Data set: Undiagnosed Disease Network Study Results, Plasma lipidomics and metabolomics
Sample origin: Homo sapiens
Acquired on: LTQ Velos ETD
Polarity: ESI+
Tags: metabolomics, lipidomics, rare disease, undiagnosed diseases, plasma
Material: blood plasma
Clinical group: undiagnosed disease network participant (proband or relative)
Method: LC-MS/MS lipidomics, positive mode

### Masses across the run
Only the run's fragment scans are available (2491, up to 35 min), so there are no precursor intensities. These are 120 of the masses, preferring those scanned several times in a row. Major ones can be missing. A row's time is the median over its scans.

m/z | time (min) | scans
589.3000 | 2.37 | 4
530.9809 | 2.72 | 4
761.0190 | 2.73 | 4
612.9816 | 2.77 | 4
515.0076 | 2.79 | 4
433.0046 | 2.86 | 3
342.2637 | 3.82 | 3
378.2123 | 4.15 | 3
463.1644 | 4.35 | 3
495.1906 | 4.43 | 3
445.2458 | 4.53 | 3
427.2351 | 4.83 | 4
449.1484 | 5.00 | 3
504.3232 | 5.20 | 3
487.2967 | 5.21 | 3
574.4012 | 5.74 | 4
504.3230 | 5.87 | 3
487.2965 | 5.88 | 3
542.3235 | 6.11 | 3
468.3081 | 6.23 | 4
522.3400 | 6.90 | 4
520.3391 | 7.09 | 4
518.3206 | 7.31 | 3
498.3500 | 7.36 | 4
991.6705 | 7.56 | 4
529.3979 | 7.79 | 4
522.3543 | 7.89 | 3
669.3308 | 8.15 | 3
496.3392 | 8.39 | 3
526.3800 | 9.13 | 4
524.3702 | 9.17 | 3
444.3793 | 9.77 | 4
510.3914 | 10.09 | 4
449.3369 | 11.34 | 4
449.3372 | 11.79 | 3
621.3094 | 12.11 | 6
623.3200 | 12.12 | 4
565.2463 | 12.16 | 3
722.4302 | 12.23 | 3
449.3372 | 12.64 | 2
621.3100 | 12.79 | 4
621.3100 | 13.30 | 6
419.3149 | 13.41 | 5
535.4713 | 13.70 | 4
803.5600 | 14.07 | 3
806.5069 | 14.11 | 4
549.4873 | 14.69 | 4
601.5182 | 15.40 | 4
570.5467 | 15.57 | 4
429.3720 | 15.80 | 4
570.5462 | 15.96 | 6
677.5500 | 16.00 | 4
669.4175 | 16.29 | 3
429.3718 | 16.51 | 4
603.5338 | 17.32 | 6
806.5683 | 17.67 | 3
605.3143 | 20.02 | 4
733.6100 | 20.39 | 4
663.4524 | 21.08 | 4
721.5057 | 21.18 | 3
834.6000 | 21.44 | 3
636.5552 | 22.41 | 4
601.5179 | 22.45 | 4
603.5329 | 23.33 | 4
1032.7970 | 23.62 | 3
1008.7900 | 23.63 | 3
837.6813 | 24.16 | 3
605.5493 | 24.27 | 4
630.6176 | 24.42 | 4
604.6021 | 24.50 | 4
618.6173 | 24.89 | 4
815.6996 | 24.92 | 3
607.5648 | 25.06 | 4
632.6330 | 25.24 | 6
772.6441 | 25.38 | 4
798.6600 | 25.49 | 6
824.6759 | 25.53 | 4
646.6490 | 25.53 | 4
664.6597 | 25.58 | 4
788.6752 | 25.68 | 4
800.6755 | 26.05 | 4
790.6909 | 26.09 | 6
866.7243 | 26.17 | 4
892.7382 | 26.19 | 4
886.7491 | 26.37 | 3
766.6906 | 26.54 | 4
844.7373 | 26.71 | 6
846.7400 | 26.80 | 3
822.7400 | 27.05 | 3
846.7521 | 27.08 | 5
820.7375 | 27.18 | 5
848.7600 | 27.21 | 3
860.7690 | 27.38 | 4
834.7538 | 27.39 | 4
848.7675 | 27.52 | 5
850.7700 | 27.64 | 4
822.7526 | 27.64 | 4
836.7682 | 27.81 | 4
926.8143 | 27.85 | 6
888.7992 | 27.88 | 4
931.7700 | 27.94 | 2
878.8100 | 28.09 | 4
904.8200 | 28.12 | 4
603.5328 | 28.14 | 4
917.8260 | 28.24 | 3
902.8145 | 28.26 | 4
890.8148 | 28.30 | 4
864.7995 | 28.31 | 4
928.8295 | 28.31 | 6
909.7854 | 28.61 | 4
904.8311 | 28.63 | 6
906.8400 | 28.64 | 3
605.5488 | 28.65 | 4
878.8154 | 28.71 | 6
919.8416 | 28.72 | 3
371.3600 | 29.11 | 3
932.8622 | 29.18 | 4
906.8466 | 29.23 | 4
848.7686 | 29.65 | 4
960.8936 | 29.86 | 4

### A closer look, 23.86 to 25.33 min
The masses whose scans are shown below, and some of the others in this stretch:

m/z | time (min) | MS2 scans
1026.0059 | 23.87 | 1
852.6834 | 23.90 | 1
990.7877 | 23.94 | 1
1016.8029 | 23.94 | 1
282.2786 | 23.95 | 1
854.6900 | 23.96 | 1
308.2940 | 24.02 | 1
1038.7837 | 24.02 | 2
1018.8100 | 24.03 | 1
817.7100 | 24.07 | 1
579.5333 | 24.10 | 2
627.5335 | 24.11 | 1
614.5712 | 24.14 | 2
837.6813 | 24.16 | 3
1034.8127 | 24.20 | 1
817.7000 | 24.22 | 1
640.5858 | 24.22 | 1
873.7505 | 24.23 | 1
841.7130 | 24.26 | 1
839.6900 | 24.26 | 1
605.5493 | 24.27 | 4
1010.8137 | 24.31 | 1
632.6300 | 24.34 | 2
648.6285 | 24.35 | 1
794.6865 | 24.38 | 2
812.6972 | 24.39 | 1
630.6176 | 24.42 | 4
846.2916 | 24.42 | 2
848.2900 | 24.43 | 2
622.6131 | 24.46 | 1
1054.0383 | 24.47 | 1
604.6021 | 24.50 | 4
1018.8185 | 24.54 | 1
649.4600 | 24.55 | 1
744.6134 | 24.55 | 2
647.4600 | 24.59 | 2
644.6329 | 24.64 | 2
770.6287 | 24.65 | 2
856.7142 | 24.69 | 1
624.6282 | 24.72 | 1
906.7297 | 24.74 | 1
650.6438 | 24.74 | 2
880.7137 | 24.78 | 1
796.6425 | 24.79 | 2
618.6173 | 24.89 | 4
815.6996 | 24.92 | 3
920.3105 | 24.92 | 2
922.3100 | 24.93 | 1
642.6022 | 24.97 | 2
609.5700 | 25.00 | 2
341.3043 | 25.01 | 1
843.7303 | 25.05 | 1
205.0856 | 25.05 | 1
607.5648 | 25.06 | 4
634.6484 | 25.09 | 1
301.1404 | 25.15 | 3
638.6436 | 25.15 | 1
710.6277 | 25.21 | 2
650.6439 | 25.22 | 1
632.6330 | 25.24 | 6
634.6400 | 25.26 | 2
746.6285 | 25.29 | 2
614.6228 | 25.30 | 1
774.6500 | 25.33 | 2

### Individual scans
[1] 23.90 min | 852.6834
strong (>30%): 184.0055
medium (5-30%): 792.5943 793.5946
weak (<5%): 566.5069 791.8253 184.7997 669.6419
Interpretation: Ion formula probably C50H95NO7P+. This scan alone may not settle the call.

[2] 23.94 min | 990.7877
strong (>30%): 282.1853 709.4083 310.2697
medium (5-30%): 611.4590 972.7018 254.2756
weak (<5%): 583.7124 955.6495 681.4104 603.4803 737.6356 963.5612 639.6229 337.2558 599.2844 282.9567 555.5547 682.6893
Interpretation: Ion formula probably C59H109NO8P+. Confidence 0.57. Class: Glycerophospholipids.
Fragment ions: 282.1853 C19H24NO+

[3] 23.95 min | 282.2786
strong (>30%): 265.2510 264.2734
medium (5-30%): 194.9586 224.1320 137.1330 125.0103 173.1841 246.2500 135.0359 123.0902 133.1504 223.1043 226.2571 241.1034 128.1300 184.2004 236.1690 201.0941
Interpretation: By mass alone: 137.1330 C10H17+.

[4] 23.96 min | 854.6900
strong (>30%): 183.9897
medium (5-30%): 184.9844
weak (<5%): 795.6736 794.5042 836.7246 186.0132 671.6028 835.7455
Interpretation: Ion formula probably C50H95NO7P+. What was isolated is the M+2 isotope of that ion.

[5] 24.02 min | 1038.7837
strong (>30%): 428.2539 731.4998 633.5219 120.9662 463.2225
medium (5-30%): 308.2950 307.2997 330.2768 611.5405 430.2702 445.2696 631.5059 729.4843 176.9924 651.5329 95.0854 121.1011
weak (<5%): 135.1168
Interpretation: By mass alone: 121.1011 C9H13+, 95.0854 C7H11+.

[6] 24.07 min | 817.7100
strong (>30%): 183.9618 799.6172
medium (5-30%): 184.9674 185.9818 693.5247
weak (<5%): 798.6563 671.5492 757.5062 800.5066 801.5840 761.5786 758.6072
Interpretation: Ion formula probably C47H98N2O6P+. This scan alone may not settle the call. Some main peaks are unassigned, so the spectrum may be mixed.

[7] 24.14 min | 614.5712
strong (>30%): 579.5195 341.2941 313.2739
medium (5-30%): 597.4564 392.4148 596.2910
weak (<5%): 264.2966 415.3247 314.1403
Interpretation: Ion formula probably C37H76NO5+. This scan alone may not settle the call.

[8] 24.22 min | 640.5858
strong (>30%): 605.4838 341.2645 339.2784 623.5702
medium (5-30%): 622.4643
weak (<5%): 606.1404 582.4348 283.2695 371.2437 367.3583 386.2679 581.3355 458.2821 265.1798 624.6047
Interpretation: Ion formula probably C39H78NO5+. Some main peaks are unassigned, so the spectrum may be mixed.

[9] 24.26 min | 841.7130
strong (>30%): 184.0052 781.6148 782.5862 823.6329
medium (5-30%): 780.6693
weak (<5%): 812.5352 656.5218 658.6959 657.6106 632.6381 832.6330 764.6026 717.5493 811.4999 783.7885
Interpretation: Ion formula C49H98N2O6P+; adduct and structure open. This scan alone may not settle the call. Some main peaks are unassigned, so the spectrum may be mixed.

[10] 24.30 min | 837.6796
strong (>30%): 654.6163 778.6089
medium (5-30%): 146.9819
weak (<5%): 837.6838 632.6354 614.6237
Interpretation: Likely the lipid SM 42:1;O2 (C47H95N2O6P, [M+Na]+). Confidence 0.83.
Fragment ions: 146.9819 C2H5NaO4P+ | 778.6089 C44H86NNaO6P+ (C3H9N lost) | 837.6838 precursor

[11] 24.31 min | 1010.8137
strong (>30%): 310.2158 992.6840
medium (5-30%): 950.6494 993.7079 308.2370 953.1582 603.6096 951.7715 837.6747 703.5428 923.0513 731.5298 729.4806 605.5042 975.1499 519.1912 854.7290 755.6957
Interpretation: Ion formula probably C66H108NO6+. Confidence 0.56.
Fragment ions: 308.2370 C22H30N+ | 310.2158 C21H28NO+ | 603.6096 C41H79O2+ | 837.6747 C57H89O4+ | 951.7715 C63H101NO5+•

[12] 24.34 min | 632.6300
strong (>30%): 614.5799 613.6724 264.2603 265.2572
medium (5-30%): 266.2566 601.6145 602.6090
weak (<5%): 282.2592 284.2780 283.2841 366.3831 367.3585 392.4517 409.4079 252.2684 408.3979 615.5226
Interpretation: Ion formula C42H82NO2+; adduct and structure open. This scan alone may not settle the call. Some main peaks are unassigned, so the spectrum may be mixed.

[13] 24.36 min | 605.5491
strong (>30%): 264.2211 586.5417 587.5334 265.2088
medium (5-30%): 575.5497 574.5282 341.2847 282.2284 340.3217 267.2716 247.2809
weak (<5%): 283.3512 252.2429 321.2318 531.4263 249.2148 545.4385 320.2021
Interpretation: Ion formula C39H73O4+; adduct and structure open. This scan alone may not settle the call. Some main peaks are unassigned, so the spectrum may be mixed.

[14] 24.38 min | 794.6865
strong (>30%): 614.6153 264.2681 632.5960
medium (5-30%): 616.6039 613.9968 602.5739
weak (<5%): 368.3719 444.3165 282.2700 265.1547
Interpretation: Ion formula probably C48H92NO7+. Confidence 0.68. Class: Sphingolipids.
Fragment ions: 264.2681 C18H34N+ | 602.5739 C36H76NO5+ | 616.6039 C41H78NO2+ | 632.5960 C41H78NO3+

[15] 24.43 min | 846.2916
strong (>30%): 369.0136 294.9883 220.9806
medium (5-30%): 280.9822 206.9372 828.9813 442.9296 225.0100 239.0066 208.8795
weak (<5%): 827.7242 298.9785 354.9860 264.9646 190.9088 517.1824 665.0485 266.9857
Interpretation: Likely siloxane background ion. This scan alone may not settle the call. Confidence 0.93.

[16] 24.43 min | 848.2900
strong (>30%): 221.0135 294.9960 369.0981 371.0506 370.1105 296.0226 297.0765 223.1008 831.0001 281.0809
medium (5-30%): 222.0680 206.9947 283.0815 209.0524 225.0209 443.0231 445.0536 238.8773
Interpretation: Likely siloxane background ion. This scan alone may not settle the call. Confidence 0.93.

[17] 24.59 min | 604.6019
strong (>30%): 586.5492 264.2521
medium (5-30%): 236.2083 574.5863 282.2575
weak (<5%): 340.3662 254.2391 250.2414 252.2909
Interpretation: Ion formula C40H78NO2+; adduct and structure open. This scan alone may not settle the call. Some main peaks are unassigned, so the spectrum may be mixed.

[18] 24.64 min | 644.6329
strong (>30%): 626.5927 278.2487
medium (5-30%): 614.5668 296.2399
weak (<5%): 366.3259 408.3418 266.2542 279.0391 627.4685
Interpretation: Ion formula C43H82NO2+; adduct and structure open. This scan alone may not settle the call. Some main peaks are unassigned, so the spectrum may be mixed.

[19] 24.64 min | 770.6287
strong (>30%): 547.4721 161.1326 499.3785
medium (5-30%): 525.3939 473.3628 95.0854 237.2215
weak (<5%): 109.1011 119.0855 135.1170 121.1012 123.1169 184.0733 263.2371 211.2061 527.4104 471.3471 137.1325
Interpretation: Ion formula probably C48H84NO6+.
Fragment ions: 95.0854 C7H11+ | 109.1011 C8H13+ | 119.0855 C9H11+ | 121.1012 C9H13+ | 123.1169 C9H15+ | 135.1170 C10H15+ | 161.1326 C12H17+ | 237.2215 C16H29O+ | 473.3628 C30H49O4+ | 499.3785 C32H51O4+ | 525.3939 C34H53O4+ | 547.4721 C35H63O4+

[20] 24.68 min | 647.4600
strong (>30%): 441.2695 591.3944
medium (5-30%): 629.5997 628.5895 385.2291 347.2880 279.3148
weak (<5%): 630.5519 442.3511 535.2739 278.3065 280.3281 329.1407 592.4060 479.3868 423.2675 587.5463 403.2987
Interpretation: Ion formula probably C42H64O3P+. This scan alone may not settle the call.

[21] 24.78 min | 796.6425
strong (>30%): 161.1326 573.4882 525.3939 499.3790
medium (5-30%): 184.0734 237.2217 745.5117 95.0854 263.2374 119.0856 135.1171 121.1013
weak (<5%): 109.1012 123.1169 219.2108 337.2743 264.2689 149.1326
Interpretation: Ion formula probably C50H86NO6+.
Fragment ions: 95.0854 C7H11+ | 109.1012 C8H13+ | 119.0856 C9H11+ | 121.1013 C9H13+ | 135.1171 C10H15+ | 161.1326 C12H17+ | 237.2217 C16H29O+ | 263.2374 C18H31O+ | 499.3790 C32H51O4+ | 525.3939 C34H53O4+ | 573.4882 C37H65O4+

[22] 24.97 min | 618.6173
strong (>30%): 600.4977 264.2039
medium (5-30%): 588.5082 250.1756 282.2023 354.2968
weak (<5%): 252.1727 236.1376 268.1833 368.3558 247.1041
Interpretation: Ion formula C41H80NO2+; adduct and structure open. This scan alone may not settle the call. Some main peaks are unassigned, so the spectrum may be mixed.

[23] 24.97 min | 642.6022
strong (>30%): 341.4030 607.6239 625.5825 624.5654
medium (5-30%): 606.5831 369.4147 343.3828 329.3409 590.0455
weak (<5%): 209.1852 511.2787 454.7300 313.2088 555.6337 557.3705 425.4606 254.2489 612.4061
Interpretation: Ion formula probably C39H80NO5+.

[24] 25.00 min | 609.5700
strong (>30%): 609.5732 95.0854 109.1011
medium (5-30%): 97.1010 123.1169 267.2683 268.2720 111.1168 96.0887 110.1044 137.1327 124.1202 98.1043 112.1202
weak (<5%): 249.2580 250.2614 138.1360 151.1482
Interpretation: Formula candidates: C41H73N2O+ 0.28. By mass alone: 151.1482 C11H19+, 137.1327 C10H17+, 123.1169 C9H15+, 111.1168 C8H15+, 109.1011 C8H13+, 97.1010 C7H13+, 95.0854 C7H11+.

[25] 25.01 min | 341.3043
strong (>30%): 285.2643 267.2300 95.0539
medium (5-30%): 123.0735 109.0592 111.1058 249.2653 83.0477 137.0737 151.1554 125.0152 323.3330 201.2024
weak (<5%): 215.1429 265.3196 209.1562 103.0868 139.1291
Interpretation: Ion formula C21H41O3+; adduct and structure open. This scan alone may not settle the call. Some main peaks are unassigned, so the spectrum may be mixed.

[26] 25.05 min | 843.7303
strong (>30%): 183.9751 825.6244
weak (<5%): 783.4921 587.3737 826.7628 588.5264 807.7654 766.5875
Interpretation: Ion formula probably C49H100N2O6P+. This scan alone may not settle the call.

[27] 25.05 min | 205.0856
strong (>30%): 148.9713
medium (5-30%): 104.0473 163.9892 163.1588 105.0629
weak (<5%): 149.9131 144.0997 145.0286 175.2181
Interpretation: Ion formula probably C12H13O3+. Some main peaks are unassigned, so the spectrum may be mixed.

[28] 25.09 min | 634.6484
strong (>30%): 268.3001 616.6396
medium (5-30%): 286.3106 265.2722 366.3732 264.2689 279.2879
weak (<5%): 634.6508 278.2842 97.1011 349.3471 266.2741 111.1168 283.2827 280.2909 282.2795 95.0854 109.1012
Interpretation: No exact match. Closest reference: Cer 42:1;O2 ([M+H]+ 650.6446), shifted by -15.9949 (-O). Ion C42H84NO2+, neutral C42H83NO2. Treat the relationship as a lead only.
Fragment ions: 95.0854 C7H11+ | 97.1011 C7H13+ | 109.1012 C8H13+ | 111.1168 C8H15+ | 268.3001 C18H38N+ | 286.3106 C18H40NO+ | 349.3471 C24H45O+ | 366.3732 C24H48NO+ | 616.6396 C42H82NO+ (H2O lost) | 634.6508 precursor

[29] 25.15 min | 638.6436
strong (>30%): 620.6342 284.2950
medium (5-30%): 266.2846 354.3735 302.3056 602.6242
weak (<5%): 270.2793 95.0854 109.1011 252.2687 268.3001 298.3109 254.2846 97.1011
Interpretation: Likely the lipid Cer 41:0;O2 (C41H83NO3, [M+H]+). Confidence 0.82.
Fragment ions: 266.2846 C18H36N+ | 284.2950 C18H38NO+ | 302.3056 C18H40NO2+ | 354.3735 C23H48NO+ | 602.6242 C41H80NO+ (2 H2O lost) | 620.6342 C41H82NO2+ (H2O lost)

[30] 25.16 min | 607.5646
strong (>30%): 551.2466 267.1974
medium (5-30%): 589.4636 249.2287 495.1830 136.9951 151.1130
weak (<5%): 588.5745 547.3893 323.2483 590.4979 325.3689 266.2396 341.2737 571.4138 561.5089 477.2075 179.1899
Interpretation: Ion formula probably C39H75O4+. This scan alone may not settle the call. Some main peaks are unassigned, so the spectrum may be mixed.

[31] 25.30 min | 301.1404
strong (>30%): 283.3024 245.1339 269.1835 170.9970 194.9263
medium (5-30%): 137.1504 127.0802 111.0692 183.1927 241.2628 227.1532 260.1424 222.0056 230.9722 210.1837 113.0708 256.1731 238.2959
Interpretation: Ion formula C16H22NaO4+; adduct and structure open. Another ion of the same compound would help confirm this.

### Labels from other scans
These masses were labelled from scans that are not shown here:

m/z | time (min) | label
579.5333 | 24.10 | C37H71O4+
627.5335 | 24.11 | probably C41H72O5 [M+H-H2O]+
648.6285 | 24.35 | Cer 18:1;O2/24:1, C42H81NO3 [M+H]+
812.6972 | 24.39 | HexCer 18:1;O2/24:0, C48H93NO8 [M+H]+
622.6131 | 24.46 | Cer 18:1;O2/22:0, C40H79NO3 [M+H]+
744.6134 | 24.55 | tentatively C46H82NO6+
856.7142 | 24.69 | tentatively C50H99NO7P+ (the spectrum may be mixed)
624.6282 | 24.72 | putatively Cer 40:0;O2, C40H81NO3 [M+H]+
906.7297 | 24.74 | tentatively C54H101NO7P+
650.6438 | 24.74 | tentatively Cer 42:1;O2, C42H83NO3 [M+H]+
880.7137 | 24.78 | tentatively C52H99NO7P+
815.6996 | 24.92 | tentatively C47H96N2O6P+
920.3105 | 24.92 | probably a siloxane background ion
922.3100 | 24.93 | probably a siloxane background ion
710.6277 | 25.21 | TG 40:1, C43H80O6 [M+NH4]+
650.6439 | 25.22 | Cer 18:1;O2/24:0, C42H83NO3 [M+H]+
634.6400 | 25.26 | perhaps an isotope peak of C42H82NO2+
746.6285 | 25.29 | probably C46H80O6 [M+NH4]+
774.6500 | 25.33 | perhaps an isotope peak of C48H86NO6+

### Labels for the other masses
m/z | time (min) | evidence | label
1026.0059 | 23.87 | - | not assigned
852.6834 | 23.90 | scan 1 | tentatively C50H95NO7P+
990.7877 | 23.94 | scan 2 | tentatively C59H109NO8P+
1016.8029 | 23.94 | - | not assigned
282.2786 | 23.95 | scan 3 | not assigned
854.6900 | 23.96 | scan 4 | perhaps an isotope peak of C50H95NO7P+
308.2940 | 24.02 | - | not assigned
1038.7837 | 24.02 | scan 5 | not assigned
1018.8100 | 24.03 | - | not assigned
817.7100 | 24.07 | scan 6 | tentatively C47H98N2O6P+ (the spectrum may be mixed)
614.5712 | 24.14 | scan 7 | tentatively C37H76NO5+
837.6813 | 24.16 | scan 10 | likely SM 42:1;O2, C47H95N2O6P [M+Na]+
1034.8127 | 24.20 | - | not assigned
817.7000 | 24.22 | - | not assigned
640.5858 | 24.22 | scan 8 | tentatively C39H78NO5+ (the spectrum may be mixed)
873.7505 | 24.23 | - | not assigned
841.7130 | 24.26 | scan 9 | probably C49H98N2O6P+ (the spectrum may be mixed)
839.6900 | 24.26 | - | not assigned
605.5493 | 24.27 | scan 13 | probably C39H73O4+ (the spectrum may be mixed)
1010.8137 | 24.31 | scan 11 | tentatively C66H108NO6+
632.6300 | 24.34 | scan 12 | probably C42H82NO2+ (the spectrum may be mixed)
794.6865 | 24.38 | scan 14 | tentatively C48H92NO7+
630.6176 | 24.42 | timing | probably [M+H-H2O]+ of the molecule that gives 648.6285 (Cer 18:1;O2/24:1)
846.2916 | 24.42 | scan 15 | probably a siloxane background ion
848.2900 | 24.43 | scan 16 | probably a siloxane background ion
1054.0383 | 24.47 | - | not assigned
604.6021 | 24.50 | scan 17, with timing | probably [M+H-H2O]+ of the molecule that gives 622.6131 (Cer 18:1;O2/22:0)
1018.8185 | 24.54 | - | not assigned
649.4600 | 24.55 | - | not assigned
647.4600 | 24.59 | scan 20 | tentatively C42H64O3P+
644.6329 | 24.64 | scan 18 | probably C43H82NO2+ (the spectrum may be mixed)
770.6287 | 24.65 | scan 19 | tentatively C48H84NO6+
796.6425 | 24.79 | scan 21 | tentatively C50H86NO6+
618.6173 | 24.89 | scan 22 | probably C41H80NO2+ (the spectrum may be mixed)
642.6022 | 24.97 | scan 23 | tentatively C39H80NO5+
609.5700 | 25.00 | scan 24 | not assigned
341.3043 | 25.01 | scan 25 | probably C21H41O3+ (the spectrum may be mixed)
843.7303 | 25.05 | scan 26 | tentatively C49H100N2O6P+
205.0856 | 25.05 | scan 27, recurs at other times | tentatively C12H13O3+ (the spectrum may be mixed) (perhaps background, or a peak's tail)
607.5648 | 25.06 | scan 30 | tentatively C39H75O4+ (the spectrum may be mixed)
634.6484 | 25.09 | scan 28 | probably C42H83NO2 [M+H]+
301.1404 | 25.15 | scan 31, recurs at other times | probably C16H22NaO4+ (perhaps background, or a peak's tail)
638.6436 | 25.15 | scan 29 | likely Cer 41:0;O2, C41H83NO3 [M+H]+
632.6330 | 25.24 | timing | probably [M+H-H2O]+ of the molecule that gives 650.6439 (Cer 18:1;O2/24:0)
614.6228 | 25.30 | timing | probably [M+H-2H2O]+ of the molecule that gives 650.6439 (Cer 18:1;O2/24:0)

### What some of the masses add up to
- At 24.35 min, 2 masses probably come from one molecule, Cer 18:1;O2/24:1 (C42H81NO3): 648.6285 [M+H]+ and 630.6176 [M+H-H2O]+.
- At 24.46 min, 2 masses probably come from one molecule, Cer 18:1;O2/22:0 (C40H79NO3): 622.6131 [M+H]+ and 604.6021 [M+H-H2O]+.
- At 25.22 min, 3 masses probably come from one molecule, Cer 18:1;O2/24:0 (C42H83NO3): 650.6439 [M+H]+, 632.6330 [M+H-H2O]+ and 614.6228 [M+H-2H2O]+.